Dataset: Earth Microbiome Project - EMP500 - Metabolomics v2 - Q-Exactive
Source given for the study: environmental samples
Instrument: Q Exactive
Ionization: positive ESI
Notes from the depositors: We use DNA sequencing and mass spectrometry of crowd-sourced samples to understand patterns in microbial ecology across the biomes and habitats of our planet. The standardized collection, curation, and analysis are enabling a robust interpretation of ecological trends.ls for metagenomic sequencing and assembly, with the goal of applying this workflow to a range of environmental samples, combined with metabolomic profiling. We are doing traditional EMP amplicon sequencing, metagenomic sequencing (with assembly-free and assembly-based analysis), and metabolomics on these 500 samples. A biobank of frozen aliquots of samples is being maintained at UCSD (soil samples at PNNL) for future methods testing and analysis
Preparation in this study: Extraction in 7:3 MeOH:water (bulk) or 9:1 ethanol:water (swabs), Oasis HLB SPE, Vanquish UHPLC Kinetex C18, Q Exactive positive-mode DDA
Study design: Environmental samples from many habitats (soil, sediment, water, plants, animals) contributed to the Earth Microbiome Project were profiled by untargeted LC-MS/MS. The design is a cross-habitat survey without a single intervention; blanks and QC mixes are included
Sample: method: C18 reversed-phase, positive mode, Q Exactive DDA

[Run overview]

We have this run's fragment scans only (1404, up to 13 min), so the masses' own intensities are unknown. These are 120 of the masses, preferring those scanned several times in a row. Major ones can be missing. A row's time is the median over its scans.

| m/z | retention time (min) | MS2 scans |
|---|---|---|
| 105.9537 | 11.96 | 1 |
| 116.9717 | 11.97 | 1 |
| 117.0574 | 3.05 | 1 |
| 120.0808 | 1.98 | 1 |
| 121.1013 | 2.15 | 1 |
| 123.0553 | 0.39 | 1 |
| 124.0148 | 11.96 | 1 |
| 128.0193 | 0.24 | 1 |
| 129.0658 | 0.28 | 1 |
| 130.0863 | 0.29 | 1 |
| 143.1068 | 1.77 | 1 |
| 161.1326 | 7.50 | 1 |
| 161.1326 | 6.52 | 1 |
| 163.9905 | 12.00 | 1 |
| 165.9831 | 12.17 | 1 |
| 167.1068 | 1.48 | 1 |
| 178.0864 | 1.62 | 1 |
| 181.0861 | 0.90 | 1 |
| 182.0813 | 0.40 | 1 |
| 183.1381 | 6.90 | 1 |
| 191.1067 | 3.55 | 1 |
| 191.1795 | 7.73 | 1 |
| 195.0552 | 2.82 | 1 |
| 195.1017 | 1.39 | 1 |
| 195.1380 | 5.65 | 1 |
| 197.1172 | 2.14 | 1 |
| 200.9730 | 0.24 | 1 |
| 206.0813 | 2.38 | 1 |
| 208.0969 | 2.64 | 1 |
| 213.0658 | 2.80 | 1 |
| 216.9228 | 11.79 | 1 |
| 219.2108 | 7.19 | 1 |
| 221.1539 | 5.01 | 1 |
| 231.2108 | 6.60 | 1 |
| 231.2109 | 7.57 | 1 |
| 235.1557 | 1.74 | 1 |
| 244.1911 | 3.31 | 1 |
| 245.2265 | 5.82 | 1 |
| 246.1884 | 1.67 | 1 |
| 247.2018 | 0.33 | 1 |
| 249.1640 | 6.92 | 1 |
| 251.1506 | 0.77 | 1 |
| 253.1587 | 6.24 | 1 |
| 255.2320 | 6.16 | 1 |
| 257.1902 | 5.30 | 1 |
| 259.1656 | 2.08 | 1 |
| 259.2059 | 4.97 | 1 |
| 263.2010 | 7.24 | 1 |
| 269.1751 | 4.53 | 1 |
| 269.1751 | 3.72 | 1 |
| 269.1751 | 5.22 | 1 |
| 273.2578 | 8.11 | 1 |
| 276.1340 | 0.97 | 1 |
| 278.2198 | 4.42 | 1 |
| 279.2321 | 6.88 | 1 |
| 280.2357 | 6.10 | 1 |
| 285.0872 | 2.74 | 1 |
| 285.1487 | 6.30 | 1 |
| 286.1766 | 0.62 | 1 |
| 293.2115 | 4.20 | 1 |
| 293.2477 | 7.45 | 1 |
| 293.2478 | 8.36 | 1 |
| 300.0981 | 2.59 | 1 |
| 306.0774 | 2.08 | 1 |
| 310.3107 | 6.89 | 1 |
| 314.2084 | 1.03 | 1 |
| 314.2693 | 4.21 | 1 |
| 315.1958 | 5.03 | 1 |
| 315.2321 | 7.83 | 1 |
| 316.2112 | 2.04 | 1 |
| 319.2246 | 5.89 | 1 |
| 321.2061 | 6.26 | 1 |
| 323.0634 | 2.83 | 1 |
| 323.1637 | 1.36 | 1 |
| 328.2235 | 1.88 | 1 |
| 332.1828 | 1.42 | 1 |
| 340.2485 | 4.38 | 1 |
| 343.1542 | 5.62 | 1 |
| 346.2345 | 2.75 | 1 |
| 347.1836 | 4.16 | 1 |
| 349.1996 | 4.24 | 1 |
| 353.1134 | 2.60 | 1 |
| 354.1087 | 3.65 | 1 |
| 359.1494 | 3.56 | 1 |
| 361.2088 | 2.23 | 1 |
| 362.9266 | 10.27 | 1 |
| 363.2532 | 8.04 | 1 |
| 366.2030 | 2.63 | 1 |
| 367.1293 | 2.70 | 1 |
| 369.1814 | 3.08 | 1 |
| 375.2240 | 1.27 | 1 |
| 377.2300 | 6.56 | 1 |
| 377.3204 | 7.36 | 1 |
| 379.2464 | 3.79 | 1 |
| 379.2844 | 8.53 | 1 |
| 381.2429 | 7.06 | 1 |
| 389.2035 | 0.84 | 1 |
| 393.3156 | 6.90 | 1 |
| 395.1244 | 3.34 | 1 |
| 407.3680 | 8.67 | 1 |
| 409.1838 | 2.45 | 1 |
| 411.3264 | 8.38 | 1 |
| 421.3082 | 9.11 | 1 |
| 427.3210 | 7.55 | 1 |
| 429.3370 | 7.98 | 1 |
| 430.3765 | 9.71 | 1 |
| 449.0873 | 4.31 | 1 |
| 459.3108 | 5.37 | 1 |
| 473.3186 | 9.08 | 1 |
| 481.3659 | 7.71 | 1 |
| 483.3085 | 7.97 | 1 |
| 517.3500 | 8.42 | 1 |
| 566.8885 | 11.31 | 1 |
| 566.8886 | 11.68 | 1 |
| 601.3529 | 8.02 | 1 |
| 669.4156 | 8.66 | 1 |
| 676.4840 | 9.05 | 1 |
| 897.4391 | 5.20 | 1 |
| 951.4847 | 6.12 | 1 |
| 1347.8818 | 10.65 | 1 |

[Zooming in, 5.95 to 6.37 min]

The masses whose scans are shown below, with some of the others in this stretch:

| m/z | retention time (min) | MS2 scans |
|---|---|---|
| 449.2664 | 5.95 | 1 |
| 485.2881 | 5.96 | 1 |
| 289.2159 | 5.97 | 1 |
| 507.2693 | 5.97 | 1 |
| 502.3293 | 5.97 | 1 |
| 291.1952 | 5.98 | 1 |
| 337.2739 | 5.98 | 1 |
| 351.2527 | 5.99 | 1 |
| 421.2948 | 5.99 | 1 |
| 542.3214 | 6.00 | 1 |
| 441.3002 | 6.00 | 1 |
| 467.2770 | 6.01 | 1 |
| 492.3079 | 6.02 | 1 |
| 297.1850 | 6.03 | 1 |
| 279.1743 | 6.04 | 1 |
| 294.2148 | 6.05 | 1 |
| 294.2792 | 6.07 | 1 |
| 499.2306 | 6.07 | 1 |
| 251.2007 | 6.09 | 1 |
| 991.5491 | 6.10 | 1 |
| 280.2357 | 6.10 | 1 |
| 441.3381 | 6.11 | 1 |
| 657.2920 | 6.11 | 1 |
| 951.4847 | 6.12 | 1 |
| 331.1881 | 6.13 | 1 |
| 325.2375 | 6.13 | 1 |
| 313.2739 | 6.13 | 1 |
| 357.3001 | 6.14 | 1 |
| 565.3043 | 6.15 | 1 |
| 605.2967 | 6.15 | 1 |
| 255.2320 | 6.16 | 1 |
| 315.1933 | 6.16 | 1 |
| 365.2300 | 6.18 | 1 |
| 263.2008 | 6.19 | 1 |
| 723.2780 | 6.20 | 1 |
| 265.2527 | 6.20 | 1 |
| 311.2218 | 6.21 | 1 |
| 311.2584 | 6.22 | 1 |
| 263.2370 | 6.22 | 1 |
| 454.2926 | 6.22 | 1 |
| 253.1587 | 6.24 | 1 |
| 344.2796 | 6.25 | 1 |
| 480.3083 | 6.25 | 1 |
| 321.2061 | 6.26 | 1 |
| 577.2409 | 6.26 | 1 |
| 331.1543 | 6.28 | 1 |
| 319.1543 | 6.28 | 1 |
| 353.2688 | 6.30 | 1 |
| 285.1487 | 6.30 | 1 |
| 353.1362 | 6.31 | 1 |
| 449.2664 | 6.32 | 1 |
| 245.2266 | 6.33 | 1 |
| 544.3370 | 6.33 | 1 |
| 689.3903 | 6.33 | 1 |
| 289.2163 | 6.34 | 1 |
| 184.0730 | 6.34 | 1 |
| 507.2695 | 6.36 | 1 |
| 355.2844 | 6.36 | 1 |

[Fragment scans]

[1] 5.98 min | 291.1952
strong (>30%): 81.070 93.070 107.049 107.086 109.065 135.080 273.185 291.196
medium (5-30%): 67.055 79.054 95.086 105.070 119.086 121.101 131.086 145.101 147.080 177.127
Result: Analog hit: FA 18:3;O2 | [M+H-H2O]+ | delta -2.0157 | -H2. (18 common, 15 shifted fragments) Ion formula C18H27O3+. Treat the relationship as a lead only.
Peaks:
291.196 = precursor
273.185 = C18H25O2+ (loss of H2O)
177.127 = C12H17O+
147.080 = C10H11O+
145.101 = C11H13+
135.080 = C9H11O+
131.086 = C10H11+
119.086 = C9H11+
109.065 = C7H9O+
107.086 = C8H11+
107.049 = C7H7O+
105.070 = C8H9+
95.086 = C7H11+
93.070 = C7H9+
81.070 = C6H9+
79.054 = C6H7+
67.055 = C5H7+

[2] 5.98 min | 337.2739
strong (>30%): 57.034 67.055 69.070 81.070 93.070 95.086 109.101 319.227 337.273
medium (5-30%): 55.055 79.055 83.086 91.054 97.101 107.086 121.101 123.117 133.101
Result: Composition C21H37O3+; not identified further. May be an in-source fragment.
Peaks:
337.273 = precursor
123.117 = C9H15+
109.101 = C8H13+
107.086 = C8H11+
97.101 = C7H13+
95.086 = C7H11+
93.070 = C7H9+
91.054 = C7H7+
83.086 = C6H11+
81.070 = C6H9+
79.055 = C6H7+
69.070 = C5H9+
67.055 = C5H7+
57.034 = C3H5O+
55.055 = C4H7+

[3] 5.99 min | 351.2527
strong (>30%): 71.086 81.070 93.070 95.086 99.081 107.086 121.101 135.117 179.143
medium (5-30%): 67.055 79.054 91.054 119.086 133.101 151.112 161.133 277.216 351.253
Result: Composition C21H35O4+; not identified further.
Peaks:
351.253 = precursor
277.216 = C18H29O2+ (loss of C3H6O2)
179.143 = C12H19O+
161.133 = C12H17+
151.112 = C10H15O+
135.117 = C10H15+
119.086 = C9H11+
107.086 = C8H11+
99.081 = C6H11O+
95.086 = C7H11+
93.070 = C7H9+
91.054 = C7H7+
81.070 = C6H9+
79.054 = C6H7+
71.086 = C5H11+
67.055 = C5H7+

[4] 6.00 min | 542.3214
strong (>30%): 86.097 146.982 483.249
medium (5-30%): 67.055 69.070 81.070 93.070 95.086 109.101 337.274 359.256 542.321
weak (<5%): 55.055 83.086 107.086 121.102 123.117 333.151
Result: Ion C26H50NNaO7P+, likely [M+Na]+ of C26H50NO7P; structure open. Likely class: Glycerophospholipids.
Peaks:
542.321 = precursor
483.249 = C23H41NaO7P+ (loss of C3H9N)
359.256 = C21H36NaO3+
337.274 = C21H37O3+
146.982 = C2H5NaO4P+
109.101 = C8H13+
95.086 = C7H11+
93.070 = C7H9+
86.097 = C5H12N+
83.086 = C6H11+
81.070 = C6H9+
69.070 = C5H9+
67.055 = C5H7+

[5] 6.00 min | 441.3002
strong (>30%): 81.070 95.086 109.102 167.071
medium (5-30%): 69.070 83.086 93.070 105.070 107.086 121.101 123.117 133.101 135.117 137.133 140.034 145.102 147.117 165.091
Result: Composition C28H41O4+; not identified further.
Peaks:
167.071 = C9H11O3+
165.091 = C10H13O2+
147.117 = C11H15+
145.102 = C11H13+
137.133 = C10H17+
135.117 = C10H15+
123.117 = C9H15+
109.102 = C8H13+
107.086 = C8H11+
105.070 = C8H9+
95.086 = C7H11+
93.070 = C7H9+
83.086 = C6H11+
81.070 = C6H9+
69.070 = C5H9+

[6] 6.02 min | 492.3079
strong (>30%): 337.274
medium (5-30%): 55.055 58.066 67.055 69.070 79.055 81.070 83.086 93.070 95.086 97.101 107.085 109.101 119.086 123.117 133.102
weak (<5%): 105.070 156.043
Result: Ion C24H47NO7P+, likely [M+H]+ of C24H46NO7P; structure open. Likely class: Glycerophospholipids.
Peaks:
337.274 = C21H37O3+
156.043 = C3H11NO4P+
123.117 = C9H15+
119.086 = C9H11+
109.101 = C8H13+
107.085 = C8H11+
105.070 = C8H9+
97.101 = C7H13+
95.086 = C7H11+
93.070 = C7H9+
83.086 = C6H11+
81.070 = C6H9+
79.055 = C6H7+
69.070 = C5H9+
67.055 = C5H7+
58.066 = C3H8N+
55.055 = C4H7+
Candidates for C24H46NO7P [M+H]+, with the chance of each:
CCCCCC=CCC=CCCCCCCCC(=O)OC(CO)COP(=O)(O)OCCNC (in silico) 0.09
CCCCCC=CCC=CCCCCCCCC(=O)OCC(O)COP(=O)(O)OCCNC (in silico) 0.06
other 0.85

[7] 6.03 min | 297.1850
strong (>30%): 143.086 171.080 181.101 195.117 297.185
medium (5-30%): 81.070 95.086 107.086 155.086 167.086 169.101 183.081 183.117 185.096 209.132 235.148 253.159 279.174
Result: Composition C20H25O2+; not identified further.
Peaks:
297.185 = precursor
279.174 = C20H23O+ (loss of H2O)
253.159 = C18H21O+ (loss of C2H4O)
235.148 = C18H19+ (loss of C2H6O2)
209.132 = C16H17+ (loss of C4H8O2)
195.117 = C15H15+
185.096 = C13H13O+
183.117 = C14H15+
183.081 = C13H11O+
181.101 = C14H13+
171.080 = C12H11O+
169.101 = C13H13+
167.086 = C13H11+
155.086 = C12H11+
143.086 = C11H11+
107.086 = C8H11+
95.086 = C7H11+
81.070 = C6H9+

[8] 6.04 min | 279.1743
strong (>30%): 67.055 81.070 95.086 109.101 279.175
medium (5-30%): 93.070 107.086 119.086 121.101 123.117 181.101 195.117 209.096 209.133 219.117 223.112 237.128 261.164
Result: Composition C20H23O+; not identified further.
Peaks:
279.175 = precursor
261.164 = C20H21+ (loss of H2O)
237.128 = C17H17O+ (loss of C3H6)
223.112 = C16H15O+ (loss of C4H8)
219.117 = C17H15+ (loss of C3H8O)
209.133 = C16H17+ (loss of C4H6O)
209.096 = C15H13O+ (loss of C5H10)
195.117 = C15H15+ (loss of C5H8O)
181.101 = C14H13+ (loss of C6H10O)
123.117 = C9H15+
119.086 = C9H11+
109.101 = C8H13+
107.086 = C8H11+
95.086 = C7H11+
93.070 = C7H9+
81.070 = C6H9+
67.055 = C5H7+

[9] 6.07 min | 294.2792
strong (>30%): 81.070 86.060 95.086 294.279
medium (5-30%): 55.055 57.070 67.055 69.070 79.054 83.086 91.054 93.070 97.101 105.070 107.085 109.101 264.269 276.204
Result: Composition C19H36NO+; not identified further.
Peaks:
294.279 = precursor
264.269 = C18H34N+ (loss of CH2O)
109.101 = C8H13+
107.085 = C8H11+
105.070 = C8H9+
97.101 = C7H13+
95.086 = C7H11+
93.070 = C7H9+
91.054 = C7H7+
86.060 = C4H8NO+
83.086 = C6H11+
81.070 = C6H9+
79.054 = C6H7+
69.070 = C5H9+
67.055 = C5H7+
57.070 = C4H9+
55.055 = C4H7+

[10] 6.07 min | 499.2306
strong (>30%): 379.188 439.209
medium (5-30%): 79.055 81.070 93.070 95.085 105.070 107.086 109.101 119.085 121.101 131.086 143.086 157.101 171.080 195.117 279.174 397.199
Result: Ion C26H36NaO8+, likely [M+Na]+ of C26H36O8; structure open. Likely class: Prenol lipids.
Peaks:
439.209 = C24H32NaO6+ (loss of C2H4O2)
397.199 = C22H30NaO5+
379.188 = C22H28NaO4+
279.174 = C20H23O+
195.117 = C15H15+
171.080 = C12H11O+
157.101 = C12H13+
143.086 = C11H11+
131.086 = C10H11+
119.085 = C9H11+
109.101 = C8H13+
107.086 = C8H11+
105.070 = C8H9+
95.085 = C7H11+
93.070 = C7H9+
81.070 = C6H9+
79.055 = C6H7+

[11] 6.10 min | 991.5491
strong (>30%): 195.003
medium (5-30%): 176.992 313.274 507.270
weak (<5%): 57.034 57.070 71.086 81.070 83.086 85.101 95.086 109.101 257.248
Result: Composition C44H90NaO18P2+; not identified further.
Peaks:
313.274 = C19H37O3+
195.003 = C3H9NaO6P+
176.992 = C3H7NaO5P+
71.086 = C5H11+
57.070 = C4H9+

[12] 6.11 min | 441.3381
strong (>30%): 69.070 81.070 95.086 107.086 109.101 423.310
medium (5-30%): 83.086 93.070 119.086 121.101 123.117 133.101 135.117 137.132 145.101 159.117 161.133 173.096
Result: Composition C29H45O3+; not identified further.
Peaks:
173.096 = C12H13O+
161.133 = C12H17+
159.117 = C12H15+
145.101 = C11H13+
137.132 = C10H17+
135.117 = C10H15+
123.117 = C9H15+
119.086 = C9H11+
109.101 = C8H13+
107.086 = C8H11+
95.086 = C7H11+
93.070 = C7H9+
83.086 = C6H11+
81.070 = C6H9+
69.070 = C5H9+

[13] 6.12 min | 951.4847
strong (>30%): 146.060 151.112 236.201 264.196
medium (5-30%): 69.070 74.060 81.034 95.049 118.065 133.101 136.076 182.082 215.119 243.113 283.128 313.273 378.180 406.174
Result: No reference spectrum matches. No confident formula. Fragments with one fitting formula: 151.112 C10H15O+, 136.076 C8H10NO+, 118.065 C8H8N+, 95.049 C6H7O+, 81.034 C5H5O+, 74.060 C3H8NO+, 69.070 C5H9+. Often a marker: 136.076 (tyrosine immonium); isomers are possible.

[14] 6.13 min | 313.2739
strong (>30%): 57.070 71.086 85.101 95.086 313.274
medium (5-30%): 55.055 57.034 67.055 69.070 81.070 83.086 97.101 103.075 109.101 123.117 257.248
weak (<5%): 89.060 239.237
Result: Lipid MG 16:0 (C19H38O4, [M+H-H2O]+); chains and positions are not fixed.
Peaks:
313.274 = precursor
257.248 = C16H33O2+ (loss of C3H4O)
239.237 = C16H31O+ (loss of C3H6O2)
123.117 = C9H15+
109.101 = C8H13+
103.075 = C5H11O2+
97.101 = C7H13+
95.086 = C7H11+
85.101 = C6H13+
83.086 = C6H11+
81.070 = C6H9+
71.086 = C5H11+
69.070 = C5H9+
67.055 = C5H7+
57.070 = C4H9+
57.034 = C3H5O+
55.055 = C4H7+

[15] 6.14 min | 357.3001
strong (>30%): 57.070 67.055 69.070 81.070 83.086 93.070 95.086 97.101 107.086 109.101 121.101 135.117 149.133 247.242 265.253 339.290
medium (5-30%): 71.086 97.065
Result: Lipid MG 18:1 (C21H40O4, [M+H]+); chains and positions are not fixed.
Peaks:
339.290 = C21H39O3+ (loss of H2O)
265.253 = C18H33O+ (loss of C3H8O3)
247.242 = C18H31+
149.133 = C11H17+
135.117 = C10H15+
109.101 = C8H13+
107.086 = C8H11+
97.101 = C7H13+
97.065 = C6H9O+
95.086 = C7H11+
93.070 = C7H9+
83.086 = C6H11+
81.070 = C6H9+
71.086 = C5H11+
69.070 = C5H9+
67.055 = C5H7+
57.070 = C4H9+

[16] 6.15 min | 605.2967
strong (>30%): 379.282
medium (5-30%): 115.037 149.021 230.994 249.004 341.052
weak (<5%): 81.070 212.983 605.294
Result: Ion C27H50NaO11S+, likely [M+Na]+ of C27H50O11S; structure open.
Peaks:
605.294 = precursor
379.282 = C21H40NaO4+
341.052 = C9H18NaO10S+
230.994 = C6H8NaO6S+
149.021 = C6H6NaO3+
115.037 = C3H8NaO3+

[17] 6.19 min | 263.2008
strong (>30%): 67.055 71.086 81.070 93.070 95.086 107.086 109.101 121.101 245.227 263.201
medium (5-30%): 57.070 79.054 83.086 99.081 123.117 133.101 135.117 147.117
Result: Composition C17H27O2+; not identified further.
Peaks:
263.201 = precursor
147.117 = C11H15+
135.117 = C10H15+
123.117 = C9H15+
109.101 = C8H13+
107.086 = C8H11+
99.081 = C6H11O+
95.086 = C7H11+
93.070 = C7H9+
83.086 = C6H11+
81.070 = C6H9+
79.054 = C6H7+
71.086 = C5H11+
67.055 = C5H7+
57.070 = C4H9+

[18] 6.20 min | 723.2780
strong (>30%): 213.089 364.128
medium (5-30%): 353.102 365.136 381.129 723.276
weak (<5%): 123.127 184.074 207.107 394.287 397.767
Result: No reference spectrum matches. No confident formula.

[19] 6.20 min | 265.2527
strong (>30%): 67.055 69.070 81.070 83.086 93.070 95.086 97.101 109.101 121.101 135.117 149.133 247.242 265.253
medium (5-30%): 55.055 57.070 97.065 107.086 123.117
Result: Composition C18H33O+; not identified further.
Peaks:
265.253 = precursor
247.242 = C18H31+ (loss of H2O)
149.133 = C11H17+
135.117 = C10H15+
123.117 = C9H15+
109.101 = C8H13+
107.086 = C8H11+
97.101 = C7H13+
97.065 = C6H9O+
95.086 = C7H11+
93.070 = C7H9+
83.086 = C6H11+
81.070 = C6H9+
69.070 = C5H9+
67.055 = C5H7+
57.070 = C4H9+
55.055 = C4H7+

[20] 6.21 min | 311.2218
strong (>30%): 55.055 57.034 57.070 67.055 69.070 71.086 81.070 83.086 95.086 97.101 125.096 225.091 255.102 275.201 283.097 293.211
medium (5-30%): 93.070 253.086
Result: Level 3: related to FA 18:2;O, with +O -H2 (+13.9793 Da). (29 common, 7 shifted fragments) So [M+H]+ of C18H30O4. The scaffold is a hypothesis.
Peaks:
293.211 = C18H29O3+ (loss of H2O)
275.201 = C18H27O2+ (loss of 2 H2O)
125.096 = C8H13O+
97.101 = C7H13+
95.086 = C7H11+
93.070 = C7H9+
83.086 = C6H11+
81.070 = C6H9+
71.086 = C5H11+
69.070 = C5H9+
67.055 = C5H7+
57.070 = C4H9+
55.055 = C4H7+

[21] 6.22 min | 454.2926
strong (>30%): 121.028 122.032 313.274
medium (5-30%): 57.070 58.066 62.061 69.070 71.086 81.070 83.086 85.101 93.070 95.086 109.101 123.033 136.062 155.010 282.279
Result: Fragments are those of a lysophosphatidylethanolamine. Mass fits LPE 16:0, C21H44NO7P, as [M+H]+. Branching and the place of the chain on the backbone are not determined.
Peaks:
313.274 = C19H37O3+
282.279 = C18H36NO+
155.010 = C3H8O5P+
121.028 = C7H5O2+
109.101 = C8H13+
95.086 = C7H11+
93.070 = C7H9+
85.101 = C6H13+
83.086 = C6H11+
81.070 = C6H9+
71.086 = C5H11+
69.070 = C5H9+
62.061 = C2H8NO+
58.066 = C3H8N+
57.070 = C4H9+

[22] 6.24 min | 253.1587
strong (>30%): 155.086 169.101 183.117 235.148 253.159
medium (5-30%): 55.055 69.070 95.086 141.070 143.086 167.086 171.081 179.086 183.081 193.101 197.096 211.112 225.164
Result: Composition C18H21O+; not identified further.
Peaks:
253.159 = precursor
235.148 = C18H19+ (loss of H2O)
225.164 = C17H21+ (loss of CO)
211.112 = C15H15O+ (loss of C3H6)
197.096 = C14H13O+ (loss of C4H8)
193.101 = C15H13+ (loss of C3H8O)
183.117 = C14H15+ (loss of C4H6O)
183.081 = C13H11O+ (loss of C5H10)
179.086 = C14H11+ (loss of C4H10O)
171.081 = C12H11O+ (loss of C6H10)
169.101 = C13H13+ (loss of C5H8O)
167.086 = C13H11+ (loss of C5H10O)
155.086 = C12H11+ (loss of C6H10O)
143.086 = C11H11+
141.070 = C11H9+
95.086 = C7H11+
69.070 = C5H9+
55.055 = C4H7+

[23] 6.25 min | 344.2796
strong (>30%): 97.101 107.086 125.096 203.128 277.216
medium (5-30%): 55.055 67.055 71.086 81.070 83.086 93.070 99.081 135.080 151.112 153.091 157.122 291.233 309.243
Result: Composition C19H38NO4+; not identified further.
Peaks:
309.243 = C19H33O3+ (loss of H2O + NH3)
277.216 = C18H29O2+
203.128 = C10H19O4+
157.122 = C9H17O2+
153.091 = C9H13O2+
151.112 = C10H15O+
135.080 = C9H11O+
125.096 = C8H13O+
107.086 = C8H11+
99.081 = C6H11O+
97.101 = C7H13+
93.070 = C7H9+
83.086 = C6H11+
81.070 = C6H9+
71.086 = C5H11+
67.055 = C5H7+
55.055 = C4H7+

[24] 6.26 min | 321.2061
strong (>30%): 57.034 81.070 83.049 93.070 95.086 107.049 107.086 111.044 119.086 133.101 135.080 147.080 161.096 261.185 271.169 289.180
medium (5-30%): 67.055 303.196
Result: Tentatively the lipid FA 18:5;O2 methyl ester (C19H28O4, [M+H]+).
Peaks:
303.196 = C19H27O3+ (loss of H2O)
289.180 = C18H25O3+ (loss of CH4O)
271.169 = C18H23O2+
261.185 = C17H25O2+ (loss of C2H4O2)
161.096 = C11H13O+
147.080 = C10H11O+
135.080 = C9H11O+
119.086 = C9H11+
111.044 = C6H7O2+
107.086 = C8H11+
107.049 = C7H7O+
95.086 = C7H11+
93.070 = C7H9+
83.049 = C5H7O+
81.070 = C6H9+
67.055 = C5H7+
57.034 = C3H5O+

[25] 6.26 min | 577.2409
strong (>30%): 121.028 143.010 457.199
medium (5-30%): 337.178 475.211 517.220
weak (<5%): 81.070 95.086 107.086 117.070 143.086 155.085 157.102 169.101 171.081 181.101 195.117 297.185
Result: Ion C31H38NaO9+, likely [M+Na]+ of C31H38O9; structure open.
Peaks:
517.220 = C29H34NaO7+ (loss of C2H4O2)
475.211 = C29H31O6+
457.199 = C27H30NaO5+
337.178 = C20H26NaO3+
297.185 = C20H25O2+
195.117 = C15H15+
171.081 = C12H11O+
157.102 = C12H13+
143.086 = C11H11+
143.010 = C7H4NaO2+
121.028 = C7H5O2+
117.070 = C9H9+
95.086 = C7H11+
81.070 = C6H9+
Candidates for C31H38O9 [M+Na]+, with the chance of each:
Intrapetacin B, C=CC(=C)CCC1(C)C(C)CC(O)C23C(=CC(OC(=O)c4ccc(O)cc4)CC12)C(OC(C)=O)OC3OC(C)=O 0.18
C=CC(=C)CCC1(C)C(C)CC(OC(=O)c2ccc(O)cc2)C23C(=CC(O)CC12)C(OC(C)=O)OC3OC(C)=O (in silico) 0.05
other 0.77

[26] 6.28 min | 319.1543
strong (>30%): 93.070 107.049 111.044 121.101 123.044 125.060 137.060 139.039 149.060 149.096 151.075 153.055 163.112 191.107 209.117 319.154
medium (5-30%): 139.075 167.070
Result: Ion C18H23O5+, likely [M+H]+ of C18H22O5; structure open.
Peaks:
319.154 = precursor
209.117 = C12H17O3+
191.107 = C12H15O2+
167.070 = C9H11O3+
163.112 = C11H15O+
153.055 = C8H9O3+
151.075 = C9H11O2+
149.096 = C10H13O+
149.060 = C9H9O2+
139.075 = C8H11O2+
139.039 = C7H7O3+
137.060 = C8H9O2+
125.060 = C7H9O2+
123.044 = C7H7O2+
111.044 = C6H7O2+
107.049 = C7H7O+
93.070 = C7H9+

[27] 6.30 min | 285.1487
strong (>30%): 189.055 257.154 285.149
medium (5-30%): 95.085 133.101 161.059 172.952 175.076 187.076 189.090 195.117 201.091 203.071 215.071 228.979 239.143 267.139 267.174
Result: Composition C18H21O3+; not identified further.
Peaks:
285.149 = precursor
267.139 = C18H19O2+ (loss of H2O)
257.154 = C17H21O2+ (loss of CO)
239.143 = C17H19O+ (loss of CH2O2)
215.071 = C13H11O3+ (loss of C5H10)
203.071 = C12H11O3+ (loss of C6H10)
201.091 = C13H13O2+ (loss of C5H8O)
195.117 = C15H15+ (loss of C3H6O3)
189.090 = C12H13O2+ (loss of C6H8O)
189.055 = C11H9O3+ (loss of C7H12)
187.076 = C12H11O2+ (loss of C6H10O)
175.076 = C11H11O2+
161.059 = C10H9O2+
95.085 = C7H11+

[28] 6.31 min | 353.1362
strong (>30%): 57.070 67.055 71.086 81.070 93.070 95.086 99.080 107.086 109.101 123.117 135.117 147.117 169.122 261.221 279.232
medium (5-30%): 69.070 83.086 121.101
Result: Composition C19H22NaO5+; not identified further. Another ion of the same compound would help confirm this.
Peaks:
169.122 = C10H17O2+
147.117 = C11H15+
135.117 = C10H15+
123.117 = C9H15+
109.101 = C8H13+
107.086 = C8H11+
99.080 = C6H11O+
95.086 = C7H11+
93.070 = C7H9+
83.086 = C6H11+
81.070 = C6H9+
71.086 = C5H11+
69.070 = C5H9+
67.055 = C5H7+
57.070 = C4H9+

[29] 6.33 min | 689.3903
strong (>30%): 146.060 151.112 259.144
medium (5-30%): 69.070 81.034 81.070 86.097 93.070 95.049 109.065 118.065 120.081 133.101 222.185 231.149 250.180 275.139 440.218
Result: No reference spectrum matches. No confident formula. Fragments with one fitting formula: 151.112 C10H15O+, 120.081 C8H10N+, 118.065 C8H8N+, 109.065 C7H9O+, 95.049 C6H7O+, 93.070 C7H9+, 86.097 C5H12N+, 81.070 C6H9+, 81.034 C5H5O+, 69.070 C5H9+. Often a marker: 120.081 (phenylalanine immonium), 86.097 (leucine or isoleucine immonium); isomers are possible.

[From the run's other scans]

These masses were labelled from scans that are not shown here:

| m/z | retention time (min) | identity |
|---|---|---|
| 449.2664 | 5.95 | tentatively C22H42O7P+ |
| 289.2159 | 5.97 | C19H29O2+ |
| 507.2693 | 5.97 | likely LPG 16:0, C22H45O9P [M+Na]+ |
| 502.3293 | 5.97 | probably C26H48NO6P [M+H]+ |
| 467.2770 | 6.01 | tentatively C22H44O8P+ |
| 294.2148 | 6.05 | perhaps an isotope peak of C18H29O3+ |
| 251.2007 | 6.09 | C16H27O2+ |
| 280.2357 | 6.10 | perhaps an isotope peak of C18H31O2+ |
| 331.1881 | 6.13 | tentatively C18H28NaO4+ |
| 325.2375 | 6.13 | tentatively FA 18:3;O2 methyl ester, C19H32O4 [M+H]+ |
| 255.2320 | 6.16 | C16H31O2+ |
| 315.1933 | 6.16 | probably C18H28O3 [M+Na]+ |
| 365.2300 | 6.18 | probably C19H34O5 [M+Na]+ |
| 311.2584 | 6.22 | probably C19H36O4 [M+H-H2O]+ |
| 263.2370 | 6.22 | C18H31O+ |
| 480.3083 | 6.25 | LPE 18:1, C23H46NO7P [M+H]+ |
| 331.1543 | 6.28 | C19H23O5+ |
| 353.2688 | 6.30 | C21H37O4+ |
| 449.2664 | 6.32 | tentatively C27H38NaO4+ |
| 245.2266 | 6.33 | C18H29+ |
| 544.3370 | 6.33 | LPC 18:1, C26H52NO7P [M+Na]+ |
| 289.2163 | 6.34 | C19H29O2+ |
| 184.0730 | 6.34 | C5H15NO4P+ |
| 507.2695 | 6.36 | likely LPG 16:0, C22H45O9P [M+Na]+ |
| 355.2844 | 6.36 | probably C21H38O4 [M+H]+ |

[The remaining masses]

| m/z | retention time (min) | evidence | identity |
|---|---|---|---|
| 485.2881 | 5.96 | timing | probably [M+H]+ of the molecule that gives 507.2693 (likely LPG 16:0) |
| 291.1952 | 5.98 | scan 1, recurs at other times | C18H27O3+ (perhaps background, or a peak's tail) |
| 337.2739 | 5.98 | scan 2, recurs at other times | C21H37O3+ (perhaps background, or a peak's tail) |
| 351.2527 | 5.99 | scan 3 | C21H35O4+ |
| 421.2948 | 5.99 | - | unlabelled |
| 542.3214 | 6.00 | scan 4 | probably C26H50NO7P [M+Na]+ |
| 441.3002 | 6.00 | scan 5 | C28H41O4+ |
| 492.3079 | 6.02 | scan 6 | probably C24H46NO7P [M+H]+ |
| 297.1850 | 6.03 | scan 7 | C20H25O2+ |
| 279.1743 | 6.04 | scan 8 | C20H23O+ |
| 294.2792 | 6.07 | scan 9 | C19H36NO+ |
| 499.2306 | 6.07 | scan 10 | probably C26H36O8 [M+Na]+ |
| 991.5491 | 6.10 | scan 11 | C44H90NaO18P2+ |
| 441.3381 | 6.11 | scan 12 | C29H45O3+ |
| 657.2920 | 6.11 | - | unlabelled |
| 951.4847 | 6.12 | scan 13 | unlabelled |
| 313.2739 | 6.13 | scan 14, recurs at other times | MG 16:0, C19H38O4 [M+H-H2O]+ (perhaps background, or a peak's tail) |
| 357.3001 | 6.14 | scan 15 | MG 18:1, C21H40O4 [M+H]+ |
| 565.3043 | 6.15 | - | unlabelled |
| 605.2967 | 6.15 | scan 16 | probably C27H50O11S [M+Na]+ |
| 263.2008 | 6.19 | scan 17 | C17H27O2+ |
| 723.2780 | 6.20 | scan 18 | unlabelled |
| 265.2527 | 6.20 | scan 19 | C18H33O+ |
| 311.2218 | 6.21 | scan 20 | probably C18H30O4 [M+H]+ |
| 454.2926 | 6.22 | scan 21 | LPE 16:0, C21H44NO7P [M+H]+ |
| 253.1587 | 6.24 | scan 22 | C18H21O+ |
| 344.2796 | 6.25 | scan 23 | C19H38NO4+ |
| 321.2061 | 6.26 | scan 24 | tentatively FA 18:5;O2 methyl ester, C19H28O4 [M+H]+ |
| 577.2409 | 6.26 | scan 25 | probably C31H38O9 [M+Na]+ |
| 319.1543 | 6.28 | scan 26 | probably C18H22O5 [M+H]+ |
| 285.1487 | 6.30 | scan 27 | C18H21O3+ |
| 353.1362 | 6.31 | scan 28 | probably C19H22NaO5+ |
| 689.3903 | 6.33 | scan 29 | unlabelled |

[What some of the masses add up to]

- At 5.97 min, 2 masses probably come from one molecule, likely LPG 16:0 (C22H45O9P): 507.2693 [M+Na]+ and 485.2881 [M+H]+.